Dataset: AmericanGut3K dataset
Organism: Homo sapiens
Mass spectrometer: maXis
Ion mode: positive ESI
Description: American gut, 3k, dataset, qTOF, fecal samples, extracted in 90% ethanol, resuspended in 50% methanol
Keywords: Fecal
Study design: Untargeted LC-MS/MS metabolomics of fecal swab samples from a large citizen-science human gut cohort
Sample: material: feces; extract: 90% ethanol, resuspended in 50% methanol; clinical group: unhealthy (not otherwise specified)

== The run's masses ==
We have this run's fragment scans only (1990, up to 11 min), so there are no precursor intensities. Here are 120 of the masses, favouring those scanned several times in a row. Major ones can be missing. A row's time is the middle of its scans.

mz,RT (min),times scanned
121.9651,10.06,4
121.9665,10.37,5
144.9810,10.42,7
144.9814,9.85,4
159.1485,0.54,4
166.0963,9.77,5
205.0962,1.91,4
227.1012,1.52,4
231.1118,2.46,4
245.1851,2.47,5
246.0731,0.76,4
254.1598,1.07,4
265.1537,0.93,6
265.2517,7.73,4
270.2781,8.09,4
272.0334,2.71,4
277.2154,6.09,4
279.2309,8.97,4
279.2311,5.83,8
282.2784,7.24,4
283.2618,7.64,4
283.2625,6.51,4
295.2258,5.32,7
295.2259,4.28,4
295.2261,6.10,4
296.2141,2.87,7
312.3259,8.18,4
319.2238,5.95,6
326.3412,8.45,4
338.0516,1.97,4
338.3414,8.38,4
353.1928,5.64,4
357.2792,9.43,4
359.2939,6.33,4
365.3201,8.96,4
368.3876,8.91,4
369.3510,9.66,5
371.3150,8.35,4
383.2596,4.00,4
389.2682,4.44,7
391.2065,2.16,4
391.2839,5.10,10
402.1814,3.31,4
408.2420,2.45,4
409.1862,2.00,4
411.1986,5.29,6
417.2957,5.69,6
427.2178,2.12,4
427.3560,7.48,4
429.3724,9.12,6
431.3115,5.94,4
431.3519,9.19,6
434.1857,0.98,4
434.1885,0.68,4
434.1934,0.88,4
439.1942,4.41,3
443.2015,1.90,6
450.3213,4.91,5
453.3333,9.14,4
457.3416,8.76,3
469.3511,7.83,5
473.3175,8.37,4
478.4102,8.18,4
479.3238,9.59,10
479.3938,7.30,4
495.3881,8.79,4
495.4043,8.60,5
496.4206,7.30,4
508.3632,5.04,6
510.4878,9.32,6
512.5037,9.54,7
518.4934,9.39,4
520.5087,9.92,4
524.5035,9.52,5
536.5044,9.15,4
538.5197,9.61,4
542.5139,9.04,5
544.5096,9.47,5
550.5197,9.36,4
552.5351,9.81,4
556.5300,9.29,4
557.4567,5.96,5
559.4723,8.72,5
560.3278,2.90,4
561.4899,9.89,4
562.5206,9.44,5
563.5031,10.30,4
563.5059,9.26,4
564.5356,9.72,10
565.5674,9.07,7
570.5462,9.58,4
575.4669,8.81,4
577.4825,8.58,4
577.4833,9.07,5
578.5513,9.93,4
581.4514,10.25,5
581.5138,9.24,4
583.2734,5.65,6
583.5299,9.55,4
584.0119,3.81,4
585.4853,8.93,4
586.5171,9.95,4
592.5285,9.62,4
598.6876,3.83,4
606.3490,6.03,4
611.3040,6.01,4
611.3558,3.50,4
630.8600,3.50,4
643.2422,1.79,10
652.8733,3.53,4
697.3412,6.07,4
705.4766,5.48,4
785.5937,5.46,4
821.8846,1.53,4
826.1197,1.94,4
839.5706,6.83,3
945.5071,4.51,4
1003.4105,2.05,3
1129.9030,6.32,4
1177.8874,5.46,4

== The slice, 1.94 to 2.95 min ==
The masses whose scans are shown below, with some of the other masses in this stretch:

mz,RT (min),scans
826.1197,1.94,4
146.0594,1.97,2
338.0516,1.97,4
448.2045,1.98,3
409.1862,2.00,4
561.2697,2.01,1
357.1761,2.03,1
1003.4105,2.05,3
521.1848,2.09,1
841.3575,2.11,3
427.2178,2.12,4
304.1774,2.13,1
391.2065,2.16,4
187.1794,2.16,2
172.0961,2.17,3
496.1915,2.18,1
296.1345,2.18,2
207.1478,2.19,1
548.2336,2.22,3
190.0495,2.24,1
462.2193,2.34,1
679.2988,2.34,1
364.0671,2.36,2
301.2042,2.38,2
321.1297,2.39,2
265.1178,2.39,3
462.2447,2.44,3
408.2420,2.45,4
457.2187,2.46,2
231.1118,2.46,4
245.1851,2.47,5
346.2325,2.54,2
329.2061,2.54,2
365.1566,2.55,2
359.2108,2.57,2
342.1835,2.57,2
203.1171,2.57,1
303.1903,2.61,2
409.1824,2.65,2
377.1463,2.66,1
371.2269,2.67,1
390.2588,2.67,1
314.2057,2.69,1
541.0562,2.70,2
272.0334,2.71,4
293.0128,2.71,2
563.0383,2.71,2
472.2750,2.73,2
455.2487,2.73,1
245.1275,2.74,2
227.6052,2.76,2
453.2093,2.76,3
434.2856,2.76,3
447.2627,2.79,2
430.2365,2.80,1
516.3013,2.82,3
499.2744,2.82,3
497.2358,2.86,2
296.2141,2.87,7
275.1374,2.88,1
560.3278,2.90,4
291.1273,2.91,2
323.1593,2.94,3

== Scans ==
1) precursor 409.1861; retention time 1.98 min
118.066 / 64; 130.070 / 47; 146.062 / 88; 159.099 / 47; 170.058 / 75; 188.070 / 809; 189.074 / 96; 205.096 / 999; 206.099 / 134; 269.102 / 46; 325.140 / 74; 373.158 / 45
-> Ion formula C22H25N4O4+; adduct and structure open. Confidence 0.98.
Assigned peaks: 325.140: C20H21O4+ (loss of C2H4N4); 269.102: C14H13N4O2+; 205.096: C11H13N2O2+; 188.070: C11H10NO2+

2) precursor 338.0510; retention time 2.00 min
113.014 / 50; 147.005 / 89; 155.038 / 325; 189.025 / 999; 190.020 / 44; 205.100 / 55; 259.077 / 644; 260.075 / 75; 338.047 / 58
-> [M+H]+ of C8H15N7O2S3. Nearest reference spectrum famotidine, NC(N)=Nc1nc(CSCCC(N)=NS(N)(=O)=O)cs1; the fit is partial, so an isomer is as likely.
Assigned peaks: 338.047: precursor; 259.077: C8H15N6S2+ (loss of HNO2S); 189.025: C5H9N4S2+; 155.038: C5H7N4S+

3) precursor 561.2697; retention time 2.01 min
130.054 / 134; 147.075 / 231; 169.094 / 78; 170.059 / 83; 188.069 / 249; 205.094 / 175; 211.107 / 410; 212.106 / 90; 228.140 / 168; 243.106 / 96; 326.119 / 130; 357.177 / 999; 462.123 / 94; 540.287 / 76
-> Small ions: 147.075 C5H11N2O3+. Formula: undetermined. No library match.

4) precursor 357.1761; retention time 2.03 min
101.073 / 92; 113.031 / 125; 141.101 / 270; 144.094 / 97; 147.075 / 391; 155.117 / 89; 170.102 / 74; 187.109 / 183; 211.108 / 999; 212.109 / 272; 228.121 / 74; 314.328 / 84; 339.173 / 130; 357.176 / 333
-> Ion C15H25N4O6+, likely [M+H]+ of C15H24N4O6; structure open. This scan alone may not settle the call. Confidence 0.92.
Assigned peaks: 357.176: precursor; 228.121: C11H18NO4+; 211.108: C10H15N2O3+; 155.117: C8H15N2O+; 147.075: C5H11N2O3+; 141.101: C7H13N2O+
Ranked candidates for C15H24N4O6 [M+H]+: CC(C)CC1NC(=O)C(CC(=O)NC(CCC(N)=O)C(=O)O)NC1=O (in silico), p=11%; something else, p=89%

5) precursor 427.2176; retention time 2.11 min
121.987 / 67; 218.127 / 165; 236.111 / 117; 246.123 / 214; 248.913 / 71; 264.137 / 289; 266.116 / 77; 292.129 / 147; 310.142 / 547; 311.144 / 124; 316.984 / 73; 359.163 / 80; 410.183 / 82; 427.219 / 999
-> Formula: undetermined. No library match.

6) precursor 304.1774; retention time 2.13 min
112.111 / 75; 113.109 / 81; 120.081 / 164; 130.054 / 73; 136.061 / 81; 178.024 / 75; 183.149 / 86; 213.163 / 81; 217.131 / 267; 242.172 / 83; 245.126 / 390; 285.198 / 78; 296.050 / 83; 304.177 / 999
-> Small ions: 120.081 C8H10N+, 112.111 C7H14N+. Formula: undetermined. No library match.

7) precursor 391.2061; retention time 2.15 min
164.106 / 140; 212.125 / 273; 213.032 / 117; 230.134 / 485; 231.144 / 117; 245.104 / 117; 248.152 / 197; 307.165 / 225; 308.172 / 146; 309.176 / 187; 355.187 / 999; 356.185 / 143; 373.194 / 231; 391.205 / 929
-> Ion C17H31N2O8+, likely [M+H]+ of C17H30N2O8; structure open. This scan alone may not settle the call. Confidence 0.87.
Assigned peaks: 391.205: precursor; 373.194: C17H29N2O7+ (loss of H2O); 355.187: C17H27N2O6+ (loss of 2 H2O); 307.165: C16H23N2O4+; 212.125: C11H18NO3+; 164.106: C10H14NO+
Ranked candidates for C17H30N2O8 [M+H]+: CC(C)CC(NCC(=O)C(O)C(O)C(O)CO)C(=O)N1CCCC1C(=O)O (in silico), p=16%; something else, p=84%

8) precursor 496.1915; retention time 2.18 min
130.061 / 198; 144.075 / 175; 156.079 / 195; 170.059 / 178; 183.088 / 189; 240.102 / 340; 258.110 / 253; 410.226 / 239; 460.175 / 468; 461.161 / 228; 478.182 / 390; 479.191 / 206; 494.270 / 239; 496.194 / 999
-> Losses from the precursor: H2O to 478.182. Small ions: 156.079 C11H10N+. Formula: undetermined. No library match.

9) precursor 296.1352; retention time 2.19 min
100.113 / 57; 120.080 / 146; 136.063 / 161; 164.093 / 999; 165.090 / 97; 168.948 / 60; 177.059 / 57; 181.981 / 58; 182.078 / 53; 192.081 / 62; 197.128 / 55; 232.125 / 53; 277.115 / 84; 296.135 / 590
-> Likely n6-ethyladenosine, CCNc1ncnc2c1ncn2C1OC(CO)C(O)C1O or a close isomer (C12H17N5O4, [M+H]+). Confidence 0.73.
Assigned peaks: 296.135: precursor; 197.128: C10H17N2O2+ (loss of C2HN3O2); 164.093: C7H10N5+; 120.080: C8H10N+; 100.113: C6H14N+
Ranked candidates for C12H17N5O4 [M+H]+: n6-ethyladenosine, CCNc1ncnc2c1ncn2C1OC(CO)C(O)C1O, p=32%; N6,N6-Dimethyladenosine, CN(C)c1ncnc2c1ncn2C1OC(CO)C(O)C1O, p=7%; something else, p=61%

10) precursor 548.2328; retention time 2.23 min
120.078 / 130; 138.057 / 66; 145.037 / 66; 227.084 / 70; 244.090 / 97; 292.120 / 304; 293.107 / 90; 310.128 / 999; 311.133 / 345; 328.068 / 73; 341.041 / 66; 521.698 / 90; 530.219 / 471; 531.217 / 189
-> Formula C24H28F3N9O3 ([M+H]+), rings plus double bonds: 14. No structure assigned.
Assigned peaks: 530.219: C24H27F3N9O2+ (loss of H2O)

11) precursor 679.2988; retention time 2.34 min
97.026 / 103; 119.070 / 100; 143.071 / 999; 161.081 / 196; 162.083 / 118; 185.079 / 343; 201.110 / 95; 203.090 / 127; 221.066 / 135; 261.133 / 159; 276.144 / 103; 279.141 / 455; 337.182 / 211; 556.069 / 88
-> Ion C27H51O19+, likely [M+H]+ of C27H50O19; structure open. This scan alone may not settle the call. Confidence 0.73.
Assigned peaks: 337.182: C15H29O8+; 279.141: C12H23O7+; 261.133: C12H21O6+; 221.066: C8H13O7+; 203.090: C9H15O5+; 201.110: C10H17O4+; 185.079: C9H13O4+; 161.081: C7H13O4+; 143.071: C7H11O3+; 119.070: C5H11O3+

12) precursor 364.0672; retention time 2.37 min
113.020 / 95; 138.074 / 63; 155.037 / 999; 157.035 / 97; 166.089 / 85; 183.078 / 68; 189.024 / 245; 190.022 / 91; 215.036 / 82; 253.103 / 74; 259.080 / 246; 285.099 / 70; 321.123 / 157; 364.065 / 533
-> Likely CC1N=C(CCSCc2csc(N=C(N)N)n2)NS(=O)(=O)N1 (C10H17N7O2S3, [M+H]+). Confidence 0.71.
Assigned peaks: 364.065: precursor; 259.080: C8H15N6S2+; 189.024: C5H9N4S2+ (piece *SCc1csc(N=C(N)N)n1); 166.089: C6H16NO2S+; 155.037: C5H7N4S+ (piece *Cc1csc(N=C(N)N)n1)
Ranked candidates for C10H17N7O2S3 [M+H]+: CC1N=C(CCSCc2csc(N=C(N)N)n2)NS(=O)(=O)N1, p=71%; something else, p=29%

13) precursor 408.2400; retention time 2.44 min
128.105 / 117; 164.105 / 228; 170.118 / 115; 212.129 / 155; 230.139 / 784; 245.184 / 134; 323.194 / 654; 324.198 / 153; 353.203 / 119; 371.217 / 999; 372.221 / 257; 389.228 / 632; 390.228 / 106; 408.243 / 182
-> Losses from the precursor: H2O to 390.228. Small ions: 170.118 C9H16NO2+. Formula: undetermined. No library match.

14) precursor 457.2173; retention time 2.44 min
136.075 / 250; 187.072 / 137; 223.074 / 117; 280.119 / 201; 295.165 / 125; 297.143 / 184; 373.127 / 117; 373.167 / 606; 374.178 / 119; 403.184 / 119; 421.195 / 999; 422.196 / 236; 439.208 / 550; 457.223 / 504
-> Losses from the precursor: H2O to 439.208, 2 H2O to 421.195, 3 H2O to 403.184, C6H10O5 to 295.165. Formula: undetermined. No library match.

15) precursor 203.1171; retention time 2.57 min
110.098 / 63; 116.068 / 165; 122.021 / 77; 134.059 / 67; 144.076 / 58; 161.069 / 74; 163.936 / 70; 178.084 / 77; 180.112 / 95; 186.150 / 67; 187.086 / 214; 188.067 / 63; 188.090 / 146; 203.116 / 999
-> Tentative composition C12H15N2O+.

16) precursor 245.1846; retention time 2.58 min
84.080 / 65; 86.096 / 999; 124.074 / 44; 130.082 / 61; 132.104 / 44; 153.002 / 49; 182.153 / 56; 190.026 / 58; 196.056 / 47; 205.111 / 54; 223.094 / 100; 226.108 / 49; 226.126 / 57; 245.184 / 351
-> Ion C12H25N2O3+, likely [M+H]+ of C12H24N2O3; structure open. Confidence 0.92.
Assigned peaks: 245.184: precursor; 182.153: C11H20NO+ (loss of CH5NO2); 124.074: C7H10NO+; 86.096: C5H12N+; 84.080: C5H10N+
Ranked candidates for C12H24N2O3 [M+H]+: Leucylleucine, CC(C)CC(N)C(=O)NC(CC(C)C)C(=O)O, p=10%; H-Leu-Ile-OH, CCC(C)C(NC(=O)C(N)CC(C)C)C(=O)O, p=9%; 2-(2-aminohexanoylamino)-4-methylpentanoic acid, CCCCC(N)C(=O)NC(CC(C)C)C(=O)O, p=7%; H-Ile-Leu-OH, CCC(C)C(N)C(=O)NC(CC(C)C)C(=O)O, p=4%; something else, p=70%

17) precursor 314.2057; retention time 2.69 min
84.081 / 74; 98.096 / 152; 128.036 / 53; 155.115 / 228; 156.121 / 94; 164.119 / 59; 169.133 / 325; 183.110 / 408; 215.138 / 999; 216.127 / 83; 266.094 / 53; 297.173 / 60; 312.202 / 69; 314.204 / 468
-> Ion C15H28N3O4+, likely [M+H]+ of C15H27N3O4; structure open. This scan alone may not settle the call. Confidence 0.75.
Assigned peaks: 314.204: precursor; 215.138: C10H19N2O3+ (loss of C5H9NO); 183.110: C9H15N2O2+; 169.133: C9H17N2O+; 98.096: C6H12N+; 84.081: C5H10N+

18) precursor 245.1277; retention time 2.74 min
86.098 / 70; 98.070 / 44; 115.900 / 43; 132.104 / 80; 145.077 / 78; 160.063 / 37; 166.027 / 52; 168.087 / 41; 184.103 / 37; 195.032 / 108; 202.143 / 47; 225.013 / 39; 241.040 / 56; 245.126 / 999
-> Tentative composition C14H17N2O2+.

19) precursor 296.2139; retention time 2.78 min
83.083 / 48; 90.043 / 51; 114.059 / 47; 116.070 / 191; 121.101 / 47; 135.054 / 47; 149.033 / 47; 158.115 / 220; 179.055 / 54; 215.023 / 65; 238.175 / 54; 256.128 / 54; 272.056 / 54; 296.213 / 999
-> Small ions: 121.101 C9H13+. Formula: undetermined. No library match.

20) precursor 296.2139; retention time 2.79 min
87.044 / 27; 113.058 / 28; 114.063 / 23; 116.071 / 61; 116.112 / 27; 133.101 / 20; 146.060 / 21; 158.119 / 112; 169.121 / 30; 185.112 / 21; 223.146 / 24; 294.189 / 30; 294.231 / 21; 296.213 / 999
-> Small ions: 133.101 C10H13+, 87.044 C4H7O2+. Formula: undetermined. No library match.

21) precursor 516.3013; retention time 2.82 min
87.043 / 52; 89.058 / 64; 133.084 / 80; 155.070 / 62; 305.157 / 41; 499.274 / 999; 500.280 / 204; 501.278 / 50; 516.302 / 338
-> Ion C22H46NO12+, likely [M+NH4]+ of C22H42O12; structure open. Confidence 0.81.
Assigned peaks: 516.302: precursor; 499.274: C22H43O12+ (loss of NH3); 155.070: C8H11O3+; 133.084: C6H13O3+; 89.058: C4H9O2+; 87.043: C4H7O2+
Ranked candidates for C22H42O12 [M+NH4]+: OCCOCCOCCOCCOC1COC2C(OCCOCCOCCOCCO)COC12, p=46%; O=C(CCCCC(=O)OCCOCCOCCOCCO)OCCOCCOCCOCCO, p=7%; something else, p=47%

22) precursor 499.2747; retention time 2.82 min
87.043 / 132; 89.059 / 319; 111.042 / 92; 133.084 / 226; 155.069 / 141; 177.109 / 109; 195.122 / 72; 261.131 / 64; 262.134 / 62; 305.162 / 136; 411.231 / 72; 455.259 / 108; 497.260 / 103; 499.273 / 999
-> Appears at about the same time as scan 21, and together they fit one molecule, C22H42O12, as [M+NH4]+ there and [M+H]+ here. The ion is then C22H43O12+.
Assigned peaks: 499.273: precursor; 261.131: C12H21O6+; 195.122: C8H19O5+; 155.069: C8H11O3+; 133.084: C6H13O3+; 89.059: C4H9O2+; 87.043: C4H7O2+
Ranked candidates for C22H42O12 [M+H]+: O=C(CCCCC(=O)OCCOCCOCCOCCO)OCCOCCOCCOCCO, p=32%; O=C(O)CCCCC(=O)OCCOCCOCCOCCOCCOCCOCCOCCO, p=5%; CC(=O)OCCOCCOCCOCCOCCOCCOCCOCCOCCOC(C)=O, p=4%; something else, p=59%

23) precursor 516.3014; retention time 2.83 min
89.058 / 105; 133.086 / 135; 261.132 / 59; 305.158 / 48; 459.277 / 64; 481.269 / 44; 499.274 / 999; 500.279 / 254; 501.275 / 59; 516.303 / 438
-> Ion C22H46NO12+, likely [M+NH4]+ of C22H42O12; structure open. Confidence 0.80.
Assigned peaks: 516.303: precursor; 499.274: C22H43O12+ (loss of NH3); 459.277: C20H43O11+ (loss of C2H3NO); 261.132: C12H21O6+; 133.086: C6H13O3+; 89.058: C4H9O2+
Ranked candidates for C22H42O12 [M+NH4]+: OCCOCCOCCOCCOC1COC2C(OCCOCCOCCOCCO)COC12, p=46%; O=C(CCCCC(=O)OCCOCCOCCOCCO)OCCOCCOCCOCCO, p=7%; something else, p=47%

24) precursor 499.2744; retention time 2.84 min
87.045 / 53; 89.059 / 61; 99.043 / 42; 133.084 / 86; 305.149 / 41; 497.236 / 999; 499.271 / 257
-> Elutes with scan 21, and together they fit one molecule, C22H42O12, as [M+NH4]+ there and [M+H]+ here. So this ion is probably C22H43O12+.

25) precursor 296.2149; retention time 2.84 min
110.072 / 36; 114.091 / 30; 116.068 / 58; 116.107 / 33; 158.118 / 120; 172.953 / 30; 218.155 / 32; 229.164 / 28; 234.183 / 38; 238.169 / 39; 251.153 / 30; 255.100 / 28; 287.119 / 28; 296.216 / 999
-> Formula: undetermined. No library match.

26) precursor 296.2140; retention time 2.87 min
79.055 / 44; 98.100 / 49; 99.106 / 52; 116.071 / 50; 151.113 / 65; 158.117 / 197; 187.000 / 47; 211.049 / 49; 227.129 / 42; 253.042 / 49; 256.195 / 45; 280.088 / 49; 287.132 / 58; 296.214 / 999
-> Small ions: 79.055 C6H7+. Formula: undetermined. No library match.

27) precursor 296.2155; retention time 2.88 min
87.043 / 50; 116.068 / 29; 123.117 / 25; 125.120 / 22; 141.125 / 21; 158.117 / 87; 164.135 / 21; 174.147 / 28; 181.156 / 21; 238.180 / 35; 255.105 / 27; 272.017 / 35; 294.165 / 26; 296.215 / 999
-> Small ions: 123.117 C9H15+, 87.043 C4H7O2+. Formula: undetermined. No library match.

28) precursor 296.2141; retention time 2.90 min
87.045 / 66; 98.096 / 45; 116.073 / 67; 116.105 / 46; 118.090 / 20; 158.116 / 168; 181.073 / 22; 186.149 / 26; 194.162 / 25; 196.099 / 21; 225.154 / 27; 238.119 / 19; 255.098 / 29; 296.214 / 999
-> Small ions: 98.096 C6H12N+, 87.045 C4H7O2+. Formula: undetermined. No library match.

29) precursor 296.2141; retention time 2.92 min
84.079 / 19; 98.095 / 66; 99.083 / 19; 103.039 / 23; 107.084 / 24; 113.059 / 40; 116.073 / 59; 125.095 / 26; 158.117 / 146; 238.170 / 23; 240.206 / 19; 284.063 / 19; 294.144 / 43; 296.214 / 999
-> Small ions: 98.095 C6H12N+, 84.079 C5H10N+. Formula: undetermined. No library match.

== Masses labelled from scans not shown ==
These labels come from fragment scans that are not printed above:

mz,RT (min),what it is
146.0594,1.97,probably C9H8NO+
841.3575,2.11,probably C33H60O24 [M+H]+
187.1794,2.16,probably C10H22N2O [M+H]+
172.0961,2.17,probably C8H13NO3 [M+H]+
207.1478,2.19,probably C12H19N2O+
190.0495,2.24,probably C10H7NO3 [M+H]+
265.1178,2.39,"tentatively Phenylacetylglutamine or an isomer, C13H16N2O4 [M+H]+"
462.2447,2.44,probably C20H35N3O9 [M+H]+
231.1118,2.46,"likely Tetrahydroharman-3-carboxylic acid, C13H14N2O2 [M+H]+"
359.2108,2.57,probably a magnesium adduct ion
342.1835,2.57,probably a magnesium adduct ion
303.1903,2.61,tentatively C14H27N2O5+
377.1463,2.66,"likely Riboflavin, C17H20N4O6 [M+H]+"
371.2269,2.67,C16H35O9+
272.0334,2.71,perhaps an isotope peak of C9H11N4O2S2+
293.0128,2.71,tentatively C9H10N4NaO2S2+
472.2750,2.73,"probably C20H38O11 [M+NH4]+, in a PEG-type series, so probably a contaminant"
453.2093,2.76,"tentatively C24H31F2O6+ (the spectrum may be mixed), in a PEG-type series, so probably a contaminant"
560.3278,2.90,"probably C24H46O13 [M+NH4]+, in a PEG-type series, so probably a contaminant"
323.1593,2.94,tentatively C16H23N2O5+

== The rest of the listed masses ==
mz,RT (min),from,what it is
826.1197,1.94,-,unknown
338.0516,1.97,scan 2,"tentatively famotidine or an isomer, C8H15N7O2S3 [M+H]+"
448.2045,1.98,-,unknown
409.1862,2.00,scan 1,C22H25N4O4+
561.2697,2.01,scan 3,unknown
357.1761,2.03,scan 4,probably C15H24N4O6 [M+H]+
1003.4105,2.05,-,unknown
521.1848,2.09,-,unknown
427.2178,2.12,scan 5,unknown
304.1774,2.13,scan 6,unknown
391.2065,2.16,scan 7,probably C17H30N2O8 [M+H]+
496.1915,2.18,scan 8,unknown
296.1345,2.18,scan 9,"likely n6-ethyladenosine or an isomer, C12H17N5O4 [M+H]+"
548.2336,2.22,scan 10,probably C24H28F3N9O3 [M+H]+
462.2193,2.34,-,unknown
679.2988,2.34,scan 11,probably C27H50O19 [M+H]+
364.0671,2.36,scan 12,"likely CC1N=C(CCSCc2csc(N=C(N)N)n2)NS(=O)(=O)N1, C10H17N7O2S3 [M+H]+"
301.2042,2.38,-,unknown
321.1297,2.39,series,"probably a PEG-type polymer or detergent, in a series 44.026 Da apart in neutral mass"
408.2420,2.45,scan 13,unknown
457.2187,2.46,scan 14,unknown
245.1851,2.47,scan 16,probably C12H24N2O3 [M+H]+
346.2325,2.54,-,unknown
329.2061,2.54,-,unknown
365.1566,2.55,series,"probably a PEG-type polymer or detergent, in a series 44.026 Da apart in neutral mass"
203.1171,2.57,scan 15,tentatively C12H15N2O+
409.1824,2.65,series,"probably a PEG-type polymer or detergent, in a series 44.026 Da apart in neutral mass"
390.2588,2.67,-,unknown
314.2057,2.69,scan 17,probably C15H27N3O4 [M+H]+
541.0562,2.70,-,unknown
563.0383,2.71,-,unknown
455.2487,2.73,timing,"probably [M+H]+ of the molecule that gives 472.2750 (C20H38O11), in a PEG-type series, so probably a contaminant"
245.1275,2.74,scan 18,tentatively C14H17N2O2+
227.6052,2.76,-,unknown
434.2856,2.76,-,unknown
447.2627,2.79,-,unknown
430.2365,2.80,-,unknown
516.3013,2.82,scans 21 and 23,"probably C22H42O12 [M+NH4]+, in a PEG-type series, so probably a contaminant"
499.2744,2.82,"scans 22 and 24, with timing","probably [M+H]+ of the molecule that gives 516.3013 (C22H42O12), in a PEG-type series, so probably a contaminant"
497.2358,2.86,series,"probably a PEG-type polymer or detergent, in a series 44.026 Da apart in neutral mass"
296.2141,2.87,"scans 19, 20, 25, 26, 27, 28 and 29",unknown
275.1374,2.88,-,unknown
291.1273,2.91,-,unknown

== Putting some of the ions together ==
- At 2.73 min, 2 masses probably come from one molecule, C20H38O11, in a PEG-type series, so probably a contaminant: 472.2750 [M+NH4]+ and 455.2487 [M+H]+.
- At 2.82 min, 2 masses probably come from one molecule, C22H42O12, in a PEG-type series, so probably a contaminant: 516.3013 [M+NH4]+ and 499.2744 [M+H]+.